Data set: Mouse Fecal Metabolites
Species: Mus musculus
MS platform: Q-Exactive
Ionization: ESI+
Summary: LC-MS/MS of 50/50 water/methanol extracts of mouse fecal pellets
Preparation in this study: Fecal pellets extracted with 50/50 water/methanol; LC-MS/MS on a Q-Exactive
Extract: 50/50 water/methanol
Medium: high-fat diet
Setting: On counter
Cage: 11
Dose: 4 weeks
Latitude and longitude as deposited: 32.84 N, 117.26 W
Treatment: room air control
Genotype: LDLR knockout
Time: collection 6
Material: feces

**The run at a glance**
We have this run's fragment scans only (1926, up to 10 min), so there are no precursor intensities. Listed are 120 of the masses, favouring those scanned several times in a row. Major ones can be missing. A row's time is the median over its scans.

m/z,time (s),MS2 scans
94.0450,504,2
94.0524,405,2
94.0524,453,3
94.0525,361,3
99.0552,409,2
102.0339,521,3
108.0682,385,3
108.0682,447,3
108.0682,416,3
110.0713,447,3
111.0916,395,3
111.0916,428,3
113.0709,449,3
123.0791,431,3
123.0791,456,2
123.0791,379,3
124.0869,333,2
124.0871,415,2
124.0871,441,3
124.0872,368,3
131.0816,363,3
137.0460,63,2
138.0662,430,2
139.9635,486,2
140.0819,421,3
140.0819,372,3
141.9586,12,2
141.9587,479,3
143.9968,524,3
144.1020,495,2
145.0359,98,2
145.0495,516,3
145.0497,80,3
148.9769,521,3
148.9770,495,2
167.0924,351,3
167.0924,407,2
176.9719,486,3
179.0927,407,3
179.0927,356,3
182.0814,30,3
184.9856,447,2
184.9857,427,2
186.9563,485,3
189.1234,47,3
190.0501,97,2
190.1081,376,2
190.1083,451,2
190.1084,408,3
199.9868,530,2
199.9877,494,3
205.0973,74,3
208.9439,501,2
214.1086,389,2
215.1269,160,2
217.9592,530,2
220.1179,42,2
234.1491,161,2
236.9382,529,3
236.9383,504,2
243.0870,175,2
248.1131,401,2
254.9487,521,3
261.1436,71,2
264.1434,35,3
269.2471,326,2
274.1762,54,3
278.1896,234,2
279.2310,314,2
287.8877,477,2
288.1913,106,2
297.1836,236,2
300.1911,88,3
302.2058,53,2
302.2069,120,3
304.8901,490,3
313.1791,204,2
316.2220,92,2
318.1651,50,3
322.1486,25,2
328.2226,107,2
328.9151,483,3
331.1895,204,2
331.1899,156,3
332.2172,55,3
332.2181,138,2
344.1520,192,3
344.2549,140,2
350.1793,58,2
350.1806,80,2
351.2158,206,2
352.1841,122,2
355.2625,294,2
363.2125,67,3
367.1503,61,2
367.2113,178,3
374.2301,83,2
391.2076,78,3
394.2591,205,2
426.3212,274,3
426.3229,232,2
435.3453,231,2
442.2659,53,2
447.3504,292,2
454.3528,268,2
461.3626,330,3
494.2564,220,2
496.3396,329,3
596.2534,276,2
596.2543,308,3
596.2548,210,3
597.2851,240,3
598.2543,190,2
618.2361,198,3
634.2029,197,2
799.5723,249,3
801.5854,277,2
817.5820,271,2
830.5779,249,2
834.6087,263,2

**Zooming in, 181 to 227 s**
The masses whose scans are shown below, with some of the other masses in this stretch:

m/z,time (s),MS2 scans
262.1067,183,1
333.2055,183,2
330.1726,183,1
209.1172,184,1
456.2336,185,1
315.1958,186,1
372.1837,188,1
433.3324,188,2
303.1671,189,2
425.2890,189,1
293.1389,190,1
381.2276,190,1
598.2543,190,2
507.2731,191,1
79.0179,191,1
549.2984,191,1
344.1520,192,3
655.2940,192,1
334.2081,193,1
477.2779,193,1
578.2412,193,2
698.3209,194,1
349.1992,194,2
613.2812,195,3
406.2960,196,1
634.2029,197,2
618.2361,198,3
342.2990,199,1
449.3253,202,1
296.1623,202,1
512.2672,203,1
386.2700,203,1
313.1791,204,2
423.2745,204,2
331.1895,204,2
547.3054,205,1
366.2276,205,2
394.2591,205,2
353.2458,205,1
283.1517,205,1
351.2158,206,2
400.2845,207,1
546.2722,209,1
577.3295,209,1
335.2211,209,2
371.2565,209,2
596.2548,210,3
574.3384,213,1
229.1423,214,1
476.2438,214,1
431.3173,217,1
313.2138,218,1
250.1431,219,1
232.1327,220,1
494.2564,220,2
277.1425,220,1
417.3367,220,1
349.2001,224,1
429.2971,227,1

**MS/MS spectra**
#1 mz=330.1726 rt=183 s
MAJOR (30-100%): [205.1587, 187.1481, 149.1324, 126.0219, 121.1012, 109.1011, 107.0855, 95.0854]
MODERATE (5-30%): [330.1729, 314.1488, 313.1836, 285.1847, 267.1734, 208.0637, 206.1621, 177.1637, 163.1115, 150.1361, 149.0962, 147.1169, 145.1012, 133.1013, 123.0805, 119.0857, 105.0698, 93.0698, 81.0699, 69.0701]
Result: Ion formula probably C16H28NO4S+. This scan alone may not settle the call. (p = 0.74).
Fragment ions: 69.0701 C5H9+ | 81.0699 C6H9+ | 93.0698 C7H9+ | 95.0854 C7H11+ | 105.0698 C8H9+ | 107.0855 C8H11+ | 109.1011 C8H13+ | 119.0857 C9H11+ | 121.1012 C9H13+ | 123.0805 C8H11O+ | 126.0219 C2H8NO3S+ | 133.1013 C10H13+ (loss of C6H15NO4S) | 145.1012 C11H13+ | 147.1169 C11H15+ (loss of C5H13NO4S) | 149.0962 C10H13O+ (loss of C6H15NO3S) | 149.1324 C11H17+ (loss of C5H11NO4S) | 163.1115 C11H15O+ (loss of C5H13NO3S) | 177.1637 C13H21+ (loss of C3H7NO4S) | 187.1481 C14H19+ | 205.1587 C14H21O+ (loss of C2H7NO3S) | 208.0637 C7H14NO4S+ (loss of C9H14) | 330.1729 C16H28NO4S+ (precursor)

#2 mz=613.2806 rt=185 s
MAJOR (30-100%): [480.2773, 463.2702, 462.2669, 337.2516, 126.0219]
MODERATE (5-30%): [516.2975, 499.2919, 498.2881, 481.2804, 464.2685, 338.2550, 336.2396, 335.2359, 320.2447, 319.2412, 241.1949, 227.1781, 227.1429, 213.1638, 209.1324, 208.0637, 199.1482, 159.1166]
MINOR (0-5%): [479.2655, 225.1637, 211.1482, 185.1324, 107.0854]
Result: Tentatively 3-Sulfocholyltaurine, CC(CCC(=O)NCCS(=O)(=O)O)C1CCC2C3C(O)CC4CC(OS(=O)(=O)O)CCC4(C)C3CC(O)C12C or a related isomer (C26H45NO10S2, [M+NH4]+). (p = 0.52).
Fragment ions: 107.0854 C8H11+ | 126.0219 C2H8NO3S+ | 159.1166 C12H15+ | 185.1324 C14H17+ | 199.1482 C15H19+ | 208.0637 C7H14NO4S+ | 211.1482 C16H19+ | 213.1638 C16H21+ | 225.1637 C17H21+ | 227.1429 C16H19O+ | 227.1781 C17H23+ | 241.1949 C18H25+ | 462.2669 C22H40NO9+ (loss of C4H9NOS2) | 479.2655 C23H43O8S+ (loss of C3H6N2O2S) | 480.2773 C22H42NO10+ (loss of C4H7NS2) | 516.2975 C26H46NO7S+ (loss of H3NO3S)
Possible structures for C26H45NO10S2 [M+NH4]+ (probability): 3-Sulfocholyltaurine, CC(CCC(=O)NCCS(=O)(=O)O)C1CCC2C3C(O)CC4CC(OS(=O)(=O)O)CCC4(C)C3CC(O)C12C: 0.28 | CC(CCC(=O)NCCS(=O)(=O)O)C1CCC2C3C(OS(=O)(=O)O)CC4CC(O)CCC4(C)C3CC(O)C12C: 0.14 | CC(CCC(=O)NCCS(=O)(=O)O)C1CCC2C3C(O)CC4CC(O)CCC4(C)C3CC(OS(=O)(=O)O)C12C (in silico): 0.03 | not listed: 0.55

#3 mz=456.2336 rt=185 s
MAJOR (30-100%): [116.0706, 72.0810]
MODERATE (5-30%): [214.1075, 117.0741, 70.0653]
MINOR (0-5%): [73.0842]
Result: Low-mass fragments fit 116.0706 C5H10NO2+, 72.0810 C4H10N+, 70.0653 C4H8N+. Often a marker: 70.0653 (proline immonium); isomers are possible. Tentative formulas, best first: C19H39NO9P+, score 0.25; C21H34N3O8+, score 0.20.

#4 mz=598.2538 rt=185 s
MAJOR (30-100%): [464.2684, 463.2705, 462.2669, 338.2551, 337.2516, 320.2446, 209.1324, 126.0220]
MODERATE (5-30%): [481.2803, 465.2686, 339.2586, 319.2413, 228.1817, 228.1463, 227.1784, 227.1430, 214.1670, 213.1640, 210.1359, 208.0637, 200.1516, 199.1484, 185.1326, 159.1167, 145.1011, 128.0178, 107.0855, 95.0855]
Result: Low-mass fragments fit 159.1167 C12H15+, 145.1011 C11H13+, 107.0855 C8H11+, 95.0855 C7H11+.

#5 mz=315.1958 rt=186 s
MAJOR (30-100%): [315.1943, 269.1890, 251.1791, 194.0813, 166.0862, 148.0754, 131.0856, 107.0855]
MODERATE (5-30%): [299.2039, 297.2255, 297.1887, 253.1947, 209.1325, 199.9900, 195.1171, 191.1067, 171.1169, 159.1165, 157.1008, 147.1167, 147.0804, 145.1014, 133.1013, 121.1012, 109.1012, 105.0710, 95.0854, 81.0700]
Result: Composition C20H27O3+; not identified further. (p = 0.99).
Fragment ions: 81.0700 C6H9+ | 95.0854 C7H11+ | 107.0855 C8H11+ | 109.1012 C8H13+ | 121.1012 C9H13+ (loss of C11H14O3) | 131.0856 C10H11+ (loss of C10H16O3) | 133.1013 C10H13+ (loss of C10H14O3) | 145.1014 C11H13+ (loss of C9H14O3) | 147.0804 C10H11O+ (loss of C10H16O2) | 147.1167 C11H15+ (loss of C9H12O3) | 157.1008 C12H13+ (loss of C8H14O3) | 159.1165 C12H15+ (loss of C8H12O3) | 171.1169 C13H15+ (loss of C7H12O3) | 191.1067 C12H15O2+ (loss of C8H12O) | 195.1171 C15H15+ (loss of C5H12O3) | 209.1325 C16H17+ (loss of C4H10O3) | 251.1791 C19H23+ (loss of CH2O2 + H2O) | 253.1947 C19H25+ (loss of CH2O3) | 269.1890 C19H25O+ (loss of CH2O2) | 315.1943 C20H27O3+ (precursor)

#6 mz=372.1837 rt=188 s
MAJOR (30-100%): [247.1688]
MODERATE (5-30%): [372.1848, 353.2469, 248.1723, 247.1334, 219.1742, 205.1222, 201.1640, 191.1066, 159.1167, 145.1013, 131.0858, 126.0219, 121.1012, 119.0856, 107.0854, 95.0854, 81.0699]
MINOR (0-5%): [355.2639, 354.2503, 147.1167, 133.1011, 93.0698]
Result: Ion formula probably C18H30NO5S+. (p = 0.54).
Fragment ions: 81.0699 C6H9+ | 93.0698 C7H9+ | 95.0854 C7H11+ | 107.0854 C8H11+ | 119.0856 C9H11+ | 121.1012 C9H13+ | 126.0219 C2H8NO3S+ | 131.0858 C10H11+ | 133.1011 C10H13+ | 145.1013 C11H13+ | 147.1167 C11H15+ | 159.1167 C12H15+ | 191.1066 C12H15O2+ (loss of C6H15NO3S) | 201.1640 C15H21+ (loss of C3H9NO5S) | 205.1222 C13H17O2+ (loss of C5H13NO3S) | 219.1742 C15H23O+ (loss of C3H7NO4S) | 247.1334 C15H19O3+ | 247.1688 C16H23O2+ (loss of C2H7NO3S) | 372.1848 C18H30NO5S+ (precursor)

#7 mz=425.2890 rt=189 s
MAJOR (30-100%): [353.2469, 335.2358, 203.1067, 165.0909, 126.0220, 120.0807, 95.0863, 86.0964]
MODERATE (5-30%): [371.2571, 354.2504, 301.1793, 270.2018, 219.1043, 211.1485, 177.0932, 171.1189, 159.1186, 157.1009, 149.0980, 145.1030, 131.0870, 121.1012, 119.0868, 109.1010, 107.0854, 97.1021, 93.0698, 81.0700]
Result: Losses from the precursor: 3 H2O to 371.2571. Low-mass fragments fit 157.1009 C12H13+, 121.1012 C9H13+, 120.0807 C8H10N+, 109.1010 C8H13+, 107.0854 C8H11+, 97.1021 C7H13+, 95.0863 C7H11+, 93.0698 C7H9+, 86.0964 C5H12N+, 81.0700 C6H9+. Often a marker: 120.0807 (phenylalanine immonium), 86.0964 (leucine or isoleucine immonium); isomers are possible.

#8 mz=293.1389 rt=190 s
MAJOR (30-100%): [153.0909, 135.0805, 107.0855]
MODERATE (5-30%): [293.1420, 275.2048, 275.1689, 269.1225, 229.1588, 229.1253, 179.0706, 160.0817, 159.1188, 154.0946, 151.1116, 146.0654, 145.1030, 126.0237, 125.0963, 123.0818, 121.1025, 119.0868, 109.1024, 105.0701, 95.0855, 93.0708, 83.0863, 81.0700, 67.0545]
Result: C16H21O5+; most likely C16H20O5 as [M+H]+. No structure assigned. (p = 0.71).
Fragment ions: 67.0545 C5H7+ | 81.0700 C6H9+ | 83.0863 C6H11+ | 93.0708 C7H9+ | 95.0855 C7H11+ (loss of C9H10O5) | 105.0701 C8H9+ (loss of C8H12O5) | 107.0855 C8H11+ (loss of C8H10O5) | 125.0963 C8H13O+ (loss of C8H8O4) | 135.0805 C9H11O+ (loss of C7H10O4) | 151.1116 C10H15O+ (loss of C6H6O4) | 153.0909 C9H13O2+ (loss of C7H8O3) | 179.0706 C10H11O3+ (loss of C6H10O2)

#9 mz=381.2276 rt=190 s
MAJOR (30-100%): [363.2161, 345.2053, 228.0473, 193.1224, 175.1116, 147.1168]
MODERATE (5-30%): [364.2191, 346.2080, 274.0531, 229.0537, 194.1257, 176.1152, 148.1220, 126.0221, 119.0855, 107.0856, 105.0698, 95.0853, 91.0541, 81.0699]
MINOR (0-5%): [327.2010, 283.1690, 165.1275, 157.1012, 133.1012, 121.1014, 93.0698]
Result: C21H33O6+; most likely C21H32O6 as [M+H]+. No structure assigned. (p = 0.75).
Fragment ions: 81.0699 C6H9+ | 91.0541 C7H7+ | 93.0698 C7H9+ | 95.0853 C7H11+ | 105.0698 C8H9+ | 107.0856 C8H11+ | 119.0855 C9H11+ | 121.1014 C9H13+ | 133.1012 C10H13+ | 147.1168 C11H15+ | 157.1012 C12H13+ | 165.1275 C11H17O+ | 175.1116 C12H15O+ | 193.1224 C12H17O2+ (loss of C9H16O4) | 283.1690 C19H23O2+ | 345.2053 C21H29O4+ (loss of 2 H2O) | 363.2161 C21H31O5+ (loss of H2O)

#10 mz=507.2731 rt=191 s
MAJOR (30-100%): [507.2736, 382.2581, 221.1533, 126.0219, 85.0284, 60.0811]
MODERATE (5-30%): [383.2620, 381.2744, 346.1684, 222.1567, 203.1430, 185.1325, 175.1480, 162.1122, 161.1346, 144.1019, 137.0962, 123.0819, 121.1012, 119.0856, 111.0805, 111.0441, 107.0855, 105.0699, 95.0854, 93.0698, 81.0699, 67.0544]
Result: C23H43N2O8S+; most likely C23H42N2O8S as [M+H]+. No structure assigned. (p = 0.78).
Fragment ions: 60.0811 C3H10N+ | 67.0544 C5H7+ | 81.0699 C6H9+ | 85.0284 C4H5O2+ | 93.0698 C7H9+ | 95.0854 C7H11+ | 105.0699 C8H9+ | 107.0855 C8H11+ | 111.0441 C6H7O2+ | 111.0805 C7H11O+ | 119.0856 C9H11+ | 121.1012 C9H13+ | 126.0219 C2H8NO3S+ | 137.0962 C9H13O+ | 144.1019 C7H14NO2+ | 162.1122 C7H16NO3+ | 175.1480 C13H19+ | 185.1325 C14H17+ | 203.1430 C14H19O+ | 221.1533 C14H21O2+ | 346.1684 C16H28NO5S+ (loss of C7H15NO3) | 381.2744 C21H37N2O4+ (loss of C2H6O4S) | 382.2581 C21H36NO5+ (loss of C2H7NO3S) | 507.2736 C23H43N2O8S+ (precursor)
Possible structures for C23H42N2O8S [M+H]+ (probability): C[N+](C)(C)CC(CC(=O)[O-])OC(=O)CCCCCCCC=CCCCC(=O)NCCS(=O)(=O)O (in silico): 0.11 | not listed: 0.89

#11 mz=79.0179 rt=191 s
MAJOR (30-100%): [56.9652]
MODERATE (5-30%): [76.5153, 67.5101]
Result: Ion formula probably C5H3O+. May be an in-source fragment. Much of the strong signal is not assigned to this ion.

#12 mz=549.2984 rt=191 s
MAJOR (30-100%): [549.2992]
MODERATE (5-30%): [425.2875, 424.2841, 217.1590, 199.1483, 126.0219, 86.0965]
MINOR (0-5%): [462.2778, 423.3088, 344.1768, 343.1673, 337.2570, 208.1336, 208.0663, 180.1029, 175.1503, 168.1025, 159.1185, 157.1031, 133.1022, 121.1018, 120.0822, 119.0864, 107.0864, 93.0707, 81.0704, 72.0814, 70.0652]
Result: Low-mass fragments fit 121.1018 C9H13+, 119.0864 C9H11+, 107.0864 C8H11+, 93.0707 C7H9+, 86.0965 C5H12N+, 81.0704 C6H9+, 70.0652 C4H8N+. Often a marker: 86.0965 (leucine or isoleucine immonium), 70.0652 (proline immonium); isomers are possible. Tentative formulas, best first: C29H45N2O6S+, score 0.26.

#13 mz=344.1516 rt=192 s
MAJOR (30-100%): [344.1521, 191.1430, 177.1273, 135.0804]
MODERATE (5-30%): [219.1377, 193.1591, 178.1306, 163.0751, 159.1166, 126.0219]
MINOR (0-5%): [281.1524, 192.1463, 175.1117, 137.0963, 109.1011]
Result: C16H26NO5S+; most likely C16H25NO5S as [M+H]+. No structure assigned. (p = 0.75).
Fragment ions: 109.1011 C8H13+ | 126.0219 C2H8NO3S+ | 135.0804 C9H11O+ | 137.0963 C9H13O+ | 159.1166 C12H15+ (loss of C4H11NO5S) | 163.0751 C10H11O2+ (loss of C6H15NO3S) | 175.1117 C12H15O+ (loss of C4H11NO4S) | 177.1273 C12H17O+ (loss of C4H9NO4S) | 191.1430 C13H19O+ (loss of C3H7NO4S) | 193.1591 C13H21O+ (loss of C3H5NO4S) | 219.1377 C14H19O2+ (loss of C2H7NO3S) | 344.1521 C16H26NO5S+ (precursor)

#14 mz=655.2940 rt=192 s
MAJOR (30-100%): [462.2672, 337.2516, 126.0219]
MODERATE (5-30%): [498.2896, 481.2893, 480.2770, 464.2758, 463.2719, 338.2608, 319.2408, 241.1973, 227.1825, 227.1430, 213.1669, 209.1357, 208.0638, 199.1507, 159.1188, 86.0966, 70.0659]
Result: C28H51N2O11S2+; most likely C28H47NO11S2 as [M+NH4]+. No structure assigned. (p = 0.75).
Fragment ions: 70.0659 C4H8N+ | 86.0966 C5H12N+ | 126.0219 C2H8NO3S+ | 199.1507 C12H23S+ | 208.0638 C7H14NO4S+ | 209.1357 C13H21S+ | 213.1669 C13H25S+ | 227.1430 C16H19O+ | 227.1825 C14H27S+ | 241.1973 C15H29S+ | 480.2770 C26H42NO5S+

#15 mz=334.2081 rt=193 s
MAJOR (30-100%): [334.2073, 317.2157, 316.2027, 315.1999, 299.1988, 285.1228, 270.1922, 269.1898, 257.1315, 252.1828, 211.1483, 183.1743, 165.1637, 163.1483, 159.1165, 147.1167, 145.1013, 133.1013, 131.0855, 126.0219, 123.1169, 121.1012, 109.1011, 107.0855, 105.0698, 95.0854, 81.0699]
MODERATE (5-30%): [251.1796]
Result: Ion formula probably C20H29O4+. What was isolated is the M+1 isotope of that ion. (p = 0.85)

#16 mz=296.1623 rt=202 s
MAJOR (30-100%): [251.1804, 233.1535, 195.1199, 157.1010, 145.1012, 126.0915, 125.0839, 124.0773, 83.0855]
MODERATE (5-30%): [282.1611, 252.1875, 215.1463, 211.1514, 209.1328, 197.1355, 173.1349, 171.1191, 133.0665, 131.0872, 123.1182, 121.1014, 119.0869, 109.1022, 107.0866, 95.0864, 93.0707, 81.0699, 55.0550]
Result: Low-mass fragments fit 157.1010 C12H13+, 145.1012 C11H13+, 126.0915 C7H12NO+, 121.1014 C9H13+, 95.0864 C7H11+, 93.0707 C7H9+, 83.0855 C6H11+, 81.0699 C6H9+, 55.0550 C4H7+.

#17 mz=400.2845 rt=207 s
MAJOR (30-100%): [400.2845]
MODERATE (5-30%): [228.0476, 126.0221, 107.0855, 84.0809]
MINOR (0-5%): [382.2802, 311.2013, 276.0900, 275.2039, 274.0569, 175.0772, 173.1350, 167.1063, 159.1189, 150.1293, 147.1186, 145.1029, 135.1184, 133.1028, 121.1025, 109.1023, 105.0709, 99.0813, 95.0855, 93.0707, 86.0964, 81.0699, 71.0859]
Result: Ion formula probably C25H38NO3+. This ion alone may not settle the call.

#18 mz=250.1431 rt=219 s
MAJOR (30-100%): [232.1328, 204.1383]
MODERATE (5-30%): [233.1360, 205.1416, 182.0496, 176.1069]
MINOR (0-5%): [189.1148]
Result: Composition C14H20NO3+; not identified further. (p = 1.00).
Fragment ions: 176.1069 C11H14NO+ (loss of C3H6O2) | 204.1383 C13H18NO+ (loss of CH2O2) | 232.1328 C14H18NO2+ (loss of H2O)

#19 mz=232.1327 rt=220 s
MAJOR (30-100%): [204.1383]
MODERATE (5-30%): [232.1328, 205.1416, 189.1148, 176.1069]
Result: Composition C14H18NO2+; not identified further. (p = 1.00).
Fragment ions: 176.1069 C11H14NO+ (loss of C3H4O) | 204.1383 C13H18NO+ (loss of CO) | 232.1328 C14H18NO2+ (precursor)

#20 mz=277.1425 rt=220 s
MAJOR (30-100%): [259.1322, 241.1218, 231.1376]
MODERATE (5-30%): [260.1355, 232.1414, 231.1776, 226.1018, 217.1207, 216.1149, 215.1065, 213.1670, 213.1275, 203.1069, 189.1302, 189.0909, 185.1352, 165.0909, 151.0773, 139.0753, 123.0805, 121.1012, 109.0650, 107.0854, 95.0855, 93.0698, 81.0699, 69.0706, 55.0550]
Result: C16H21O4+; most likely C16H20O4 as [M+H]+. No structure assigned. (p = 0.81).
Fragment ions: 55.0550 C4H7+ | 69.0706 C5H9+ | 81.0699 C6H9+ (loss of C10H12O4) | 93.0698 C7H9+ (loss of C9H12O4) | 95.0855 C7H11+ (loss of C9H10O4) | 107.0854 C8H11+ (loss of C8H10O4) | 109.0650 C7H9O+ (loss of C9H12O3) | 121.1012 C9H13+ (loss of C7H8O4) | 123.0805 C8H11O+ (loss of C8H10O3) | 139.0753 C8H11O2+ (loss of C8H10O2) | 165.0909 C10H13O2+ (loss of C6H8O2) | 189.0909 C12H13O2+ (loss of C4H8O2) | 203.1069 C13H15O2+ (loss of C3H6O2) | 213.1275 C15H17O+ (loss of CH2O2 + H2O) | 215.1065 C14H15O2+ (loss of C2H6O2) | 231.1376 C15H19O2+ (loss of CH2O2) | 241.1218 C16H17O2+ (loss of 2 H2O) | 259.1322 C16H19O3+ (loss of H2O)
Possible structures (probability): CC1=C(C)C(=O)C(CCC2(C)CCC(=O)O2)=C(C)C1=O as [M+H]+: 0.21 | CC(=CCC1=C(C)C(=O)C(C)=C(C)C1=O)CCC(=O)O as [M+H]+: 0.16 | Tocopheronic acid, CC1=C(C)C(=O)C(CCC(C)(O)CCC(=O)O)=C(C)C1=O as [M+H-H2O]+: 0.07 | not listed: 0.56

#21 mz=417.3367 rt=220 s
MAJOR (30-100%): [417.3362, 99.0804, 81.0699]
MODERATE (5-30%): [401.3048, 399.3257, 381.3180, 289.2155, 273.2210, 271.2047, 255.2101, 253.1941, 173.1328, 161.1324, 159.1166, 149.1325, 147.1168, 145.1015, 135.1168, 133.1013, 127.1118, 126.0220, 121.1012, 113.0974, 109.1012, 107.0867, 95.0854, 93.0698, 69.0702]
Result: Composition C27H45O3+; not identified further. (p = 1.00).
Fragment ions: 69.0702 C5H9+ | 81.0699 C6H9+ | 93.0698 C7H9+ | 95.0854 C7H11+ | 99.0804 C6H11O+ | 109.1012 C8H13+ | 121.1012 C9H13+ | 127.1118 C8H15O+ | 133.1013 C10H13+ | 135.1168 C10H15+ | 145.1015 C11H13+ | 147.1168 C11H15+ | 149.1325 C11H17+ | 159.1166 C12H15+ | 161.1324 C12H17+ | 173.1328 C13H17+ | 255.2101 C19H27+ (loss of C8H18O3) | 271.2047 C19H27O+ (loss of C8H18O2) | 273.2210 C19H29O+ (loss of C8H16O2) | 289.2155 C19H29O2+ (loss of C8H16O) | 399.3257 C27H43O2+ (loss of H2O) | 401.3048 C26H41O3+ (loss of CH4) | 417.3362 C27H45O3+ (precursor)

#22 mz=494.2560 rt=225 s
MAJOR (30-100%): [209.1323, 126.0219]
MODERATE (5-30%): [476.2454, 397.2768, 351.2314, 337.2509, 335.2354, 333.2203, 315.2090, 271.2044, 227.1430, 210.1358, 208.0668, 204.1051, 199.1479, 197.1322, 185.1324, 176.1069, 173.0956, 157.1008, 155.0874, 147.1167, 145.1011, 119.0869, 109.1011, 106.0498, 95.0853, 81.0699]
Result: Ion formula probably C26H40NO6S+. (p = 0.53).
Fragment ions: 81.0699 C6H9+ | 95.0853 C7H11+ | 106.0498 C3H8NO3+ | 109.1011 C8H13+ | 126.0219 C2H8NO3S+ | 145.1011 C11H13+ | 147.1167 C11H15+ | 157.1008 C12H13+ | 173.0956 C12H13O+ | 176.1069 C11H14NO+ | 185.1324 C14H17+ | 197.1322 C15H17+ | 199.1479 C15H19+ | 204.1051 C9H18NO2S+ | 209.1323 C16H17+ | 227.1430 C16H19O+ | 271.2044 C19H27O+ | 315.2090 C24H27+ | 333.2203 C24H29O+ | 335.2354 C24H31O+ | 337.2509 C24H33O+ (loss of C2H7NO5S) | 351.2314 C24H31O2+ | 476.2454 C26H38NO5S+ (loss of H2O)

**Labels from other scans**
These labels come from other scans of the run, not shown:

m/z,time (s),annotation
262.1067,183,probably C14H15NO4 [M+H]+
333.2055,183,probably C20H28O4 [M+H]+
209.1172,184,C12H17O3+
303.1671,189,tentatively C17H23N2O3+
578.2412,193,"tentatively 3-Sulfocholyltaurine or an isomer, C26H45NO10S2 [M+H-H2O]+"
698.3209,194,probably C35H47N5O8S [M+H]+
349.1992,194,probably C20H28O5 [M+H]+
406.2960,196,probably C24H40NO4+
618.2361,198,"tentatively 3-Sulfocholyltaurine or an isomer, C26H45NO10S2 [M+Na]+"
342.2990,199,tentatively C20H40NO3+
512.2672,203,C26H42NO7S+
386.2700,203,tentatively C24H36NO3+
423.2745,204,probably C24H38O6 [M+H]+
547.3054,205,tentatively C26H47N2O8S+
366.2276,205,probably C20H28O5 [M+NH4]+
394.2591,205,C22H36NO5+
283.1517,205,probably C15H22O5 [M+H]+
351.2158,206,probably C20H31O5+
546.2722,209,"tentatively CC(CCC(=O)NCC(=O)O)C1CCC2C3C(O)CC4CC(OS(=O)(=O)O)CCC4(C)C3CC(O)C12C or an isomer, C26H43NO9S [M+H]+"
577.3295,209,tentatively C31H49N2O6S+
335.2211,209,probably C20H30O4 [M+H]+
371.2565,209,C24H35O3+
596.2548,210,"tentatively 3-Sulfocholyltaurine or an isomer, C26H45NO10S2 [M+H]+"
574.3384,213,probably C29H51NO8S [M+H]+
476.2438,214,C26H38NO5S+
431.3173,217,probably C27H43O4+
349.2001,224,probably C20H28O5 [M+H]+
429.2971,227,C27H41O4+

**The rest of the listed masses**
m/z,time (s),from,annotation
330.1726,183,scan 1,tentatively C16H28NO4S+
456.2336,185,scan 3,unknown
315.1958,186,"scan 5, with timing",probably [M+H-H2O]+ of the molecule that gives 333.2055 (C20H28O4)
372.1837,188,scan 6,tentatively C18H30NO5S+
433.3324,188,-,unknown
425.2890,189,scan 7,unknown
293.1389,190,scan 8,probably C16H20O5 [M+H]+
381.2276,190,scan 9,probably C21H32O6 [M+H]+
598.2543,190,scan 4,unknown
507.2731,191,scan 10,probably C23H42N2O8S [M+H]+
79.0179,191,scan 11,tentatively C5H3O+ (the spectrum may be mixed)
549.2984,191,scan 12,unknown
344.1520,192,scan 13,probably C16H25NO5S [M+H]+
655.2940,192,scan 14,probably C28H47NO11S2 [M+NH4]+
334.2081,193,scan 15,perhaps an isotope peak of C20H29O4+
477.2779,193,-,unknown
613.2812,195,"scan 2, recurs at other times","tentatively 3-Sulfocholyltaurine or an isomer, C26H45NO10S2 [M+NH4]+ (perhaps background, or a peak's tail)"
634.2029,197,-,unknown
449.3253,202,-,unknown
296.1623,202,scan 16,unknown
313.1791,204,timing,probably [M+H-2H2O]+ of the molecule that gives 366.2276 (C20H28O5)
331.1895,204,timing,probably [M+H-H2O]+ of the molecule that gives 366.2276 (C20H28O5)
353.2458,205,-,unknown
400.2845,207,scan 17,tentatively C25H38NO3+
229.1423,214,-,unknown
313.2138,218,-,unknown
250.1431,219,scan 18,C14H20NO3+
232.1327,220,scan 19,C14H18NO2+
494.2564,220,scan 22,tentatively C26H40NO6S+
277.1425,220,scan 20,probably C16H20O4 [M+H]+
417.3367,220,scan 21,C27H45O3+

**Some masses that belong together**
- At 183 s, 2 masses probably come from one molecule, C20H28O4: 333.2055 [M+H]+ and 315.1958 [M+H-H2O]+.
- At 205 s, 3 masses probably come from one molecule, C20H28O5: 366.2276 [M+NH4]+, 331.1895 [M+H-H2O]+ and 313.1791 [M+H-2H2O]+.